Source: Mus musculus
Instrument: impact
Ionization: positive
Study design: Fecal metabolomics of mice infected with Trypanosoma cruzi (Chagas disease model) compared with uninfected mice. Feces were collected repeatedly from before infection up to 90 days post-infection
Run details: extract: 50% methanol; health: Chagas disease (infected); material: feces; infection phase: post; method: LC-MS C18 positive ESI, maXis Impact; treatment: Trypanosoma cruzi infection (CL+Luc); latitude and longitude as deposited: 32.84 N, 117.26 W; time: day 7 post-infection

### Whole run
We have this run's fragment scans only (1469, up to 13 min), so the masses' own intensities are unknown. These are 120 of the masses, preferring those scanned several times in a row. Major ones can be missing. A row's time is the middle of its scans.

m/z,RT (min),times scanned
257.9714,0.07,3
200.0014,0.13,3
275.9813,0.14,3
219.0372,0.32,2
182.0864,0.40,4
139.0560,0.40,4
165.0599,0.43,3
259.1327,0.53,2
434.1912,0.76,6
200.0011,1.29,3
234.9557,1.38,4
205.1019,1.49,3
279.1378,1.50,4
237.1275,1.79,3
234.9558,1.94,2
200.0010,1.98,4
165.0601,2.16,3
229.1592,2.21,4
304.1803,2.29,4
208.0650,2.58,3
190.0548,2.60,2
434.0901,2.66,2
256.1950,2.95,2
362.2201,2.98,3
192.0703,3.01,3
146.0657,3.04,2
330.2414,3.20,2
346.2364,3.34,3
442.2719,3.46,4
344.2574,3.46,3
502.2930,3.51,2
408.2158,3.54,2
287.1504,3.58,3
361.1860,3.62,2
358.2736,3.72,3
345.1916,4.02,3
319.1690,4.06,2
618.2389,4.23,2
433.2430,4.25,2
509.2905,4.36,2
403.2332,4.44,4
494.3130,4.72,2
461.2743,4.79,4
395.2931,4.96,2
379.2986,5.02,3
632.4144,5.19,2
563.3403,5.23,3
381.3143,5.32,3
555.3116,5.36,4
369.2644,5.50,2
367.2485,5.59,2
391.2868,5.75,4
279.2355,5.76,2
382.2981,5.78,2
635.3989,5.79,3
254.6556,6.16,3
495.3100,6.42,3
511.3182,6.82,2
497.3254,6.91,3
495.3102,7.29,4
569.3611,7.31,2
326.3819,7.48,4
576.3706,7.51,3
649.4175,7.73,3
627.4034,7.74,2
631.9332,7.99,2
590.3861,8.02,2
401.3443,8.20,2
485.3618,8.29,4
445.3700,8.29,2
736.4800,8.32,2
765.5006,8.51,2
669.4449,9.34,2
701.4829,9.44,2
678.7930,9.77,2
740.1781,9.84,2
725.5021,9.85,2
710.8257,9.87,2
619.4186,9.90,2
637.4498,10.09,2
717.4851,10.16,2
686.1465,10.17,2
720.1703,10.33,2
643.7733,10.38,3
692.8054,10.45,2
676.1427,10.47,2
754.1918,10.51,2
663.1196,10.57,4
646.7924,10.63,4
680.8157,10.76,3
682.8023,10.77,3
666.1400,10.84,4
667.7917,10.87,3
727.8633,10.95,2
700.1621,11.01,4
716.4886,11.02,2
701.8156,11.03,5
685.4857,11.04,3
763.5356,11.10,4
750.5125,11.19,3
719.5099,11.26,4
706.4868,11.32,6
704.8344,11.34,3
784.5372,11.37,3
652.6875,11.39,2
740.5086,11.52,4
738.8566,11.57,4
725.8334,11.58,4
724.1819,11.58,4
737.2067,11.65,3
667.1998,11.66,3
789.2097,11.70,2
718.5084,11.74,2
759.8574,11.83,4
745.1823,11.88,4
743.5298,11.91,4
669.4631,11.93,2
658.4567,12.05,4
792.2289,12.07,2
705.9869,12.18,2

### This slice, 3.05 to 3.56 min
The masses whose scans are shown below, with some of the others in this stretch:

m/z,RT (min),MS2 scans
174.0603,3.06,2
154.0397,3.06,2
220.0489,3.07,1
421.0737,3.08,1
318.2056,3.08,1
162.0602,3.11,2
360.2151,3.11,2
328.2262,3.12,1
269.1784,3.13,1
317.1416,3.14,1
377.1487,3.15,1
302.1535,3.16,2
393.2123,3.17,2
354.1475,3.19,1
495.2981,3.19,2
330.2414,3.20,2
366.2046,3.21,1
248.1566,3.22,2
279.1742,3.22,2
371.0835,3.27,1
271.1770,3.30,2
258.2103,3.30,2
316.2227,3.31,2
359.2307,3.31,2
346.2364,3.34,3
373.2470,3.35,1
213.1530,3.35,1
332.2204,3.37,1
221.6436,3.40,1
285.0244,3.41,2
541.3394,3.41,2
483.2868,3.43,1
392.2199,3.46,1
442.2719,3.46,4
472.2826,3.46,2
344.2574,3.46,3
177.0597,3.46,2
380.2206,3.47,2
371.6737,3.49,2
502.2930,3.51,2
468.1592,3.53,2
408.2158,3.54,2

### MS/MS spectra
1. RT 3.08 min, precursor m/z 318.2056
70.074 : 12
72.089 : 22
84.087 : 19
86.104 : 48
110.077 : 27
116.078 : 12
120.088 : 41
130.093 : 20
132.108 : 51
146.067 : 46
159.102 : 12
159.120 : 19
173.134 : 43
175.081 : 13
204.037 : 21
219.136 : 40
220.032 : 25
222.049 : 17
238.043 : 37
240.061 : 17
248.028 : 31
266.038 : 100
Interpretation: Best ion formula, uncertain: C14H28N3O5+. A better scan would help confirm this. Much of the strong signal is not assigned to this ion.

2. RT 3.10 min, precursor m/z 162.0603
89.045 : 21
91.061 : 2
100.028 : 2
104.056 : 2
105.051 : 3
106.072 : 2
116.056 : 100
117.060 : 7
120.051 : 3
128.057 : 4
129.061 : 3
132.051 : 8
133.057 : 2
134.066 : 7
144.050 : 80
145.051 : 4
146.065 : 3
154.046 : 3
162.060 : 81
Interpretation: Losses from the precursor: H2O to 144.050, CH2O2 to 116.056. Best ion formula, uncertain: C6H12NO2S+. A better scan would help confirm this.

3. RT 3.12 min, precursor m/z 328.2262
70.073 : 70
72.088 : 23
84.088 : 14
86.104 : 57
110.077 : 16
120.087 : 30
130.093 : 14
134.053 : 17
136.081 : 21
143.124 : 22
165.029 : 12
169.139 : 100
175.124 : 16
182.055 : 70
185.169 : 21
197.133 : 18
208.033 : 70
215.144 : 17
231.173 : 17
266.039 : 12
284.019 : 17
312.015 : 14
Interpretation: Best ion formula, uncertain: C16H30N3O4+. A better scan would help confirm this. Much of the strong signal is not assigned to this ion.

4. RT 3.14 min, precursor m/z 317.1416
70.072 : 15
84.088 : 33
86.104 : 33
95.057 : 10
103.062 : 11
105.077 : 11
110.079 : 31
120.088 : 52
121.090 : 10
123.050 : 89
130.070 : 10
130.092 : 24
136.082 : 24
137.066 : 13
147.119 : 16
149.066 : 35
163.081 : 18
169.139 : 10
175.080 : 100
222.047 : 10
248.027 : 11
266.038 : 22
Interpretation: Best ion formula, uncertain: C18H21O5+. A better scan would help confirm this. Much of the strong signal is not assigned to this ion.

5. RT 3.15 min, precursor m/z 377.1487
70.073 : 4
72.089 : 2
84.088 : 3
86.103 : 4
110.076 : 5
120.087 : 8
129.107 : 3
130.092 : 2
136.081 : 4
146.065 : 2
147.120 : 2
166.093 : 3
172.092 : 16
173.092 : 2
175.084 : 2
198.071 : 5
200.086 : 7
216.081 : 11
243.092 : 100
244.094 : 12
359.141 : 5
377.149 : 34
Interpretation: [M+H]+ of C17H20N4O6; best candidate, uncertain: Riboflavin, Cc1cc2nc3c(=O)[nH]c(=O)nc-3n(CC(O)C(O)C(O)CO)c2cc1C. (p = 0.54). Class: Pteridines and derivatives. A better scan would help confirm this.
Ranked candidates for C17H20N4O6 [M+H]+:
- Riboflavin, Cc1cc2nc3c(=O)[nH]c(=O)nc-3n(CC(O)C(O)C(O)CO)c2cc1C: 54%
- Cc1ccc2c(nc3c(=O)[nH]c(=O)nc-3n2CC(O)C(O)C(O)CO)c1C: 8%
- Cc1cc2nc3[nH]c(=O)n(CC(O)C(O)C(O)CO)c(=O)c3nc2cc1C: 3%
- not listed: 35%

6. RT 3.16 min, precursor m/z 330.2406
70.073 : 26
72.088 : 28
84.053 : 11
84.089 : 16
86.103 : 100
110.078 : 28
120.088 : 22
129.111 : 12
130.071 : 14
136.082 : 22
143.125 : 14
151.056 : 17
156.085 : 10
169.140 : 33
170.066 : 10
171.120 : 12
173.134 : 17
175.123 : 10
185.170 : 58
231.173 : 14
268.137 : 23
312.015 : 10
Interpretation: Best ion formula, uncertain: C16H32N3O4+. A better scan would help confirm this. Much of the strong signal is not assigned to this ion.

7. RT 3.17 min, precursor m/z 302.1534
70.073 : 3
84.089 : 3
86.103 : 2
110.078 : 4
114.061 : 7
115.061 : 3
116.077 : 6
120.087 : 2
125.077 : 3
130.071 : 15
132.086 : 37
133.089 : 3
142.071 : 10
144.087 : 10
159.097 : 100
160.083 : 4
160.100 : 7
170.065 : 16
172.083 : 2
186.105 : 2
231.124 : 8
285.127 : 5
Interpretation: Best ion formula, uncertain: C16H20N3O3+. A better scan would help confirm this. Much of the strong signal is not assigned to this ion.

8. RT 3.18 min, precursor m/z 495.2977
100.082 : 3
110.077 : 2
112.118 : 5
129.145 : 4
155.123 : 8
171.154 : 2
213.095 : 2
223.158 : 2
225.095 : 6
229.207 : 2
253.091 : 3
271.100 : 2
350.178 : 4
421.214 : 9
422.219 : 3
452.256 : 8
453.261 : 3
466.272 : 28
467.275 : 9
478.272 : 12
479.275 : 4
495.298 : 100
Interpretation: Losses from the precursor: NH3 to 478.272. Likely formula C28H38N4O4 ([M+H]+, ion C28H39N4O4+). (p = 0.77). Class: Macrolactams.
Ranked candidates for C28H38N4O4 [M+H]+:
- O=C1CC2NCCCNCCCCN(CCCN1)C(=O)CCc1ccc(O)c(c1)Oc1ccc2cc1 (in silico): 17%
- not listed: 83%

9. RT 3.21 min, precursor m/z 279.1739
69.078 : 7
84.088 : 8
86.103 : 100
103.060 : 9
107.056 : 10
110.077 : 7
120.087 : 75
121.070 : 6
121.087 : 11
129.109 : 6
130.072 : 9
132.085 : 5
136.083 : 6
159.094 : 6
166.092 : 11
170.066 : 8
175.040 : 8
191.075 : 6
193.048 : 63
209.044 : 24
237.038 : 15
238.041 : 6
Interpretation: Best ion formula, uncertain: C15H23N2O3+. A better scan would help confirm this. Much of the strong signal is not assigned to this ion.

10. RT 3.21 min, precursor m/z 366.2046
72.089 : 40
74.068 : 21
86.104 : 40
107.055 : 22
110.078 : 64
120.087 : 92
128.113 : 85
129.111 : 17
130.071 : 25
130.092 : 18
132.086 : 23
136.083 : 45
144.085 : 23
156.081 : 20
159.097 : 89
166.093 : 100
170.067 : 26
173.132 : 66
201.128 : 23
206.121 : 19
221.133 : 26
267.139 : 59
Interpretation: Best ion formula, uncertain: C18H28N3O5+. Much of the strong signal is not assigned to this ion.

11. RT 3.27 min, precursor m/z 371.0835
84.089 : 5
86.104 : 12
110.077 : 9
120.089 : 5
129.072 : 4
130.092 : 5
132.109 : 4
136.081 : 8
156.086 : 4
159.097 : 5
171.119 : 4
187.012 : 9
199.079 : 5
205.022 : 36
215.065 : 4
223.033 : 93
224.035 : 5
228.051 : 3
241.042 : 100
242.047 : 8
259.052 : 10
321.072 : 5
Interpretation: Likely metal adduct ion. A better scan would help confirm this. (p = 0.65)

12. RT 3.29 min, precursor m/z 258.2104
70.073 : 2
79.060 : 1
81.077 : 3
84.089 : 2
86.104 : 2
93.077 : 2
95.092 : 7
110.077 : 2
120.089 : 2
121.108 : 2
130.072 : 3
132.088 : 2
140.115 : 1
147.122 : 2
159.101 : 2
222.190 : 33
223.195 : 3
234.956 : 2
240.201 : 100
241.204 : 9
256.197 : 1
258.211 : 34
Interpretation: Losses from the precursor: H2O to 240.201, 2 H2O to 222.190.

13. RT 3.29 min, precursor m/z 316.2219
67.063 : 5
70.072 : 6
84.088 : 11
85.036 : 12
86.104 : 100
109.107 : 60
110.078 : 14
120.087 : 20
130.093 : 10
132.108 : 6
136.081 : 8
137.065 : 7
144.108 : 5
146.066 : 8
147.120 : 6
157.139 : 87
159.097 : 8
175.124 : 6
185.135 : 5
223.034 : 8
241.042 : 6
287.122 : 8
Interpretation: Best ion formula, uncertain: C15H30N3O4+. A better scan would help confirm this. Much of the strong signal is not assigned to this ion.

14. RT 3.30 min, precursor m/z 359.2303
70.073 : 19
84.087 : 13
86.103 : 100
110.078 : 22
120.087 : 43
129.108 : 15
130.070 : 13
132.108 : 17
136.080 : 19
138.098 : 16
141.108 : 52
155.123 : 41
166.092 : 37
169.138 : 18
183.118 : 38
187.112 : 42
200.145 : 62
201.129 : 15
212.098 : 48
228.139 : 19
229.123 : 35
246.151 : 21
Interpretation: Composition C16H31N4O5+; not identified further. Much of the strong signal is not assigned to this ion.

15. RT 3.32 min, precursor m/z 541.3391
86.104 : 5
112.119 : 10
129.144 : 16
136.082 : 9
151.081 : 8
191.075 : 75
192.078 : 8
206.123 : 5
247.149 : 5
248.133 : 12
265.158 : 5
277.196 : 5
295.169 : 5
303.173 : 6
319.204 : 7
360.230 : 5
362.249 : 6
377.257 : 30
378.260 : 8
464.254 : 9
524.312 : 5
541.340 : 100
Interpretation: Likely formula C30H44N4O5 ([M+H]+, ion C30H45N4O5+). (p = 0.74)

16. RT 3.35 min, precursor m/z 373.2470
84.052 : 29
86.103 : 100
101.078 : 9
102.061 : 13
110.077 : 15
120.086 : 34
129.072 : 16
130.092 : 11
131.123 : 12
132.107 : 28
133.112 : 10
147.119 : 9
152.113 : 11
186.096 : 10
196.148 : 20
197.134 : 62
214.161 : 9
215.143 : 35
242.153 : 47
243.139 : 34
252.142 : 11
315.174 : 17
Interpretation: Likely formula C17H32N4O5 ([M+H]+, ion C17H33N4O5+).

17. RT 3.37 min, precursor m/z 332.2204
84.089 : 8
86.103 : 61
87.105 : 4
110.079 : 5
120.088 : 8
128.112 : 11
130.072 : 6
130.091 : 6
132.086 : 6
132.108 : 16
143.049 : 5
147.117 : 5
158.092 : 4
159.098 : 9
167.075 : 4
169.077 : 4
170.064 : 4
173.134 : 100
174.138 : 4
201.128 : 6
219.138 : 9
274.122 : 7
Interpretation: Best ion formula, uncertain: C15H30N3O5+. (p = 0.68).
Ranked candidates for C15H29N3O5 [M+H]+:
- Ser-Leu-Leu, CC(C)CC(NC(=O)C(CC(C)C)NC(=O)C(N)CO)C(=O)O: 15%
- Ser-Ile-Ile, CCC(C)C(NC(=O)C(NC(=O)C(N)CO)C(C)CC)C(=O)O: 4%
- Thr-Val-Leu, CC(C)CC(NC(=O)C(NC(=O)C(N)C(C)O)C(C)C)C(=O)O: 4%
- Ser-Ile-Leu, CCC(C)C(NC(=O)C(N)CO)C(=O)NC(CC(C)C)C(=O)O: 4%
- Ser-Leu-Ile, CCC(C)C(NC(=O)C(CC(C)C)NC(=O)C(N)CO)C(=O)O: 3%
- not listed: 70%

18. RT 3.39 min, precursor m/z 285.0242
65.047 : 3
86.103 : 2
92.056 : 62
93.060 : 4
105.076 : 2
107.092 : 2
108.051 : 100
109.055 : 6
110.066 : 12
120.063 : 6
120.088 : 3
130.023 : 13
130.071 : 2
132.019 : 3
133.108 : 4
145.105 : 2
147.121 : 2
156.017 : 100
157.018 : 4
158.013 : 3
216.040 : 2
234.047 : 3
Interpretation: Best ion formula, uncertain: C10H10ClN4O2S+. A better scan would help confirm this. Much of the strong signal is not assigned to this ion.

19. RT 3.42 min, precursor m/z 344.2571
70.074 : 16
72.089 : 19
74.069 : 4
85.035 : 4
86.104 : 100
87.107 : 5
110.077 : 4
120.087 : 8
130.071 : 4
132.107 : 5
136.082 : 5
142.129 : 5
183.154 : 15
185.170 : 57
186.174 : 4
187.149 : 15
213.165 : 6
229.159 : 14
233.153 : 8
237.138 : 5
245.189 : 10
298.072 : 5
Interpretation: Likely formula C17H33N3O4 ([M+H]+, ion C17H34N3O4+). Much of the strong signal is not assigned to this ion.

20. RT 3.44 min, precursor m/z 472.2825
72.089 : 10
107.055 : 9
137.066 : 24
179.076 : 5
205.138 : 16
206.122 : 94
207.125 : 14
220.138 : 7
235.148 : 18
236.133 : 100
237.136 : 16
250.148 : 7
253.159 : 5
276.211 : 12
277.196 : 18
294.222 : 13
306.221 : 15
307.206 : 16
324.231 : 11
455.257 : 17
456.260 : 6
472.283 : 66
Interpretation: Losses from the precursor: NH3 to 455.257. Best ion formula, uncertain: C26H38N3O5+. (p = 0.64).
Ranked candidates for C26H37N3O5 [M+H]+:
- COc1cc(CCC(=O)NCCCN(CCCCN)C(=O)CCc2ccc(O)cc2)ccc1O (in silico): 7%
- COc1cc(CCC(=O)NCCCCNCCCNC(=O)CCc2ccc(O)cc2)ccc1O (in silico): 3%
- not listed: 90%

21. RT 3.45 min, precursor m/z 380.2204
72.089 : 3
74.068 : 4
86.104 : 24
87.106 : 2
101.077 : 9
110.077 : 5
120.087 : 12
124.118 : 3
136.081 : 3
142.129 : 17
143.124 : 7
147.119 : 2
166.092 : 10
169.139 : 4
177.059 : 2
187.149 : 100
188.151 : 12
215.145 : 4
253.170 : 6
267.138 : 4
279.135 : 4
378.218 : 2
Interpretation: Likely formula C19H29N3O5 ([M+H]+, ion C19H30N3O5+). (p = 0.90). Class: Polypeptides.
Ranked candidates for C19H29N3O5 [M+H]+:
- Thr-Leu-Phe, CC(C)CC(NC(=O)C(N)C(C)O)C(=O)NC(Cc1ccccc1)C(=O)O: 12%
- Thr-Ile-Phe, CCC(C)C(NC(=O)C(N)C(C)O)C(=O)NC(Cc1ccccc1)C(=O)O: 11%
- not listed: 77%

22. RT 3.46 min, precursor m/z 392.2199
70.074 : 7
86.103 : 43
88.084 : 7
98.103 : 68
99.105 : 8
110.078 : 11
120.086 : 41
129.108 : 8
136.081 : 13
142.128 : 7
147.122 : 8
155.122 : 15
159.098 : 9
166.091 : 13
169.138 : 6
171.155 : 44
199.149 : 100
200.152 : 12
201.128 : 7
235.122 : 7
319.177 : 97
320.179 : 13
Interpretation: Best ion formula, uncertain: C20H30N3O5+. A better scan would help confirm this.

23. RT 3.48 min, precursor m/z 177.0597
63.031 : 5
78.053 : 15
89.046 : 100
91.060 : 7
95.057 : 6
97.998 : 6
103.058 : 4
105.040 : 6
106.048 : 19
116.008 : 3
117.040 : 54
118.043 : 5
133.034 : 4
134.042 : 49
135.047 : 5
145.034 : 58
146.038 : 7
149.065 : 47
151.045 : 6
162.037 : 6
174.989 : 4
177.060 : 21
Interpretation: Losses from the precursor: CO to 149.065, CH4O to 145.034. Best ion formula, uncertain: C7H13O3S+. A better scan would help confirm this. Much of the strong signal is not assigned to this ion.

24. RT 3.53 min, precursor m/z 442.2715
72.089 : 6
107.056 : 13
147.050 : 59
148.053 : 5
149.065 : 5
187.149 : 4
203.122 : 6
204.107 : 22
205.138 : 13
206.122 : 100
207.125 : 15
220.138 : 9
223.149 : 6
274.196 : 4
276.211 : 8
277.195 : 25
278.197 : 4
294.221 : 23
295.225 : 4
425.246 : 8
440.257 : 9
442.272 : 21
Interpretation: Composition C25H36N3O4+; not identified further. A better scan would help confirm this. Much of the strong signal is not assigned to this ion.

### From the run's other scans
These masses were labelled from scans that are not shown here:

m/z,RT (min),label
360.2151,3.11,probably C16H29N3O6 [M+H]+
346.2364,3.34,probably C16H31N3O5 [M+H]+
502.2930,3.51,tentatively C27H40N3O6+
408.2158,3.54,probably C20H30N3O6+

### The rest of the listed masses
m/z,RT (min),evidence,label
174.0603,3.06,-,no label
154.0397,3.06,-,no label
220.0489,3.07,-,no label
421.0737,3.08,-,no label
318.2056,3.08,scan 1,tentatively C14H28N3O5+ (the spectrum may be mixed)
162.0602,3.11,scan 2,tentatively C6H12NO2S+
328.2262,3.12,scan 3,tentatively C16H30N3O4+ (the spectrum may be mixed)
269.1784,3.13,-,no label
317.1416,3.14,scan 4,tentatively C18H21O5+ (the spectrum may be mixed)
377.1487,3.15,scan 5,"tentatively Riboflavin, C17H20N4O6 [M+H]+"
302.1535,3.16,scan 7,tentatively C16H20N3O3+ (the spectrum may be mixed)
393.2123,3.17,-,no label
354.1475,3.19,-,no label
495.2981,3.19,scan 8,probably C28H38N4O4 [M+H]+
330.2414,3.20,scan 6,tentatively C16H32N3O4+ (the spectrum may be mixed)
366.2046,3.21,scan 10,tentatively C18H28N3O5+ (the spectrum may be mixed)
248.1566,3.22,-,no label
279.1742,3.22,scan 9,tentatively C15H23N2O3+ (the spectrum may be mixed)
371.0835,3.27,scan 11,probably a metal adduct ion
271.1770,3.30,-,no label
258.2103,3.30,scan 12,no label
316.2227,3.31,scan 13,tentatively C15H30N3O4+ (the spectrum may be mixed)
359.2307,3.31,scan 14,probably C16H31N4O5+ (the spectrum may be mixed)
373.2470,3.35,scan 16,probably C17H32N4O5 [M+H]+
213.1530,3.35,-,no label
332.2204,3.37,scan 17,tentatively C15H30N3O5+
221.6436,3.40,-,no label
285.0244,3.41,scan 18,tentatively C10H10ClN4O2S+ (the spectrum may be mixed)
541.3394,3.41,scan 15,probably C30H44N4O5 [M+H]+
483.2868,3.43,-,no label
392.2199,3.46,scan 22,tentatively C20H30N3O5+
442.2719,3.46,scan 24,probably C25H36N3O4+ (the spectrum may be mixed)
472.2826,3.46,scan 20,tentatively C26H38N3O5+
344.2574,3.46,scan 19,probably C17H33N3O4 [M+H]+ (the spectrum may be mixed)
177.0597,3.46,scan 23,tentatively C7H13O3S+ (the spectrum may be mixed)
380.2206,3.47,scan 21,probably C19H29N3O5 [M+H]+
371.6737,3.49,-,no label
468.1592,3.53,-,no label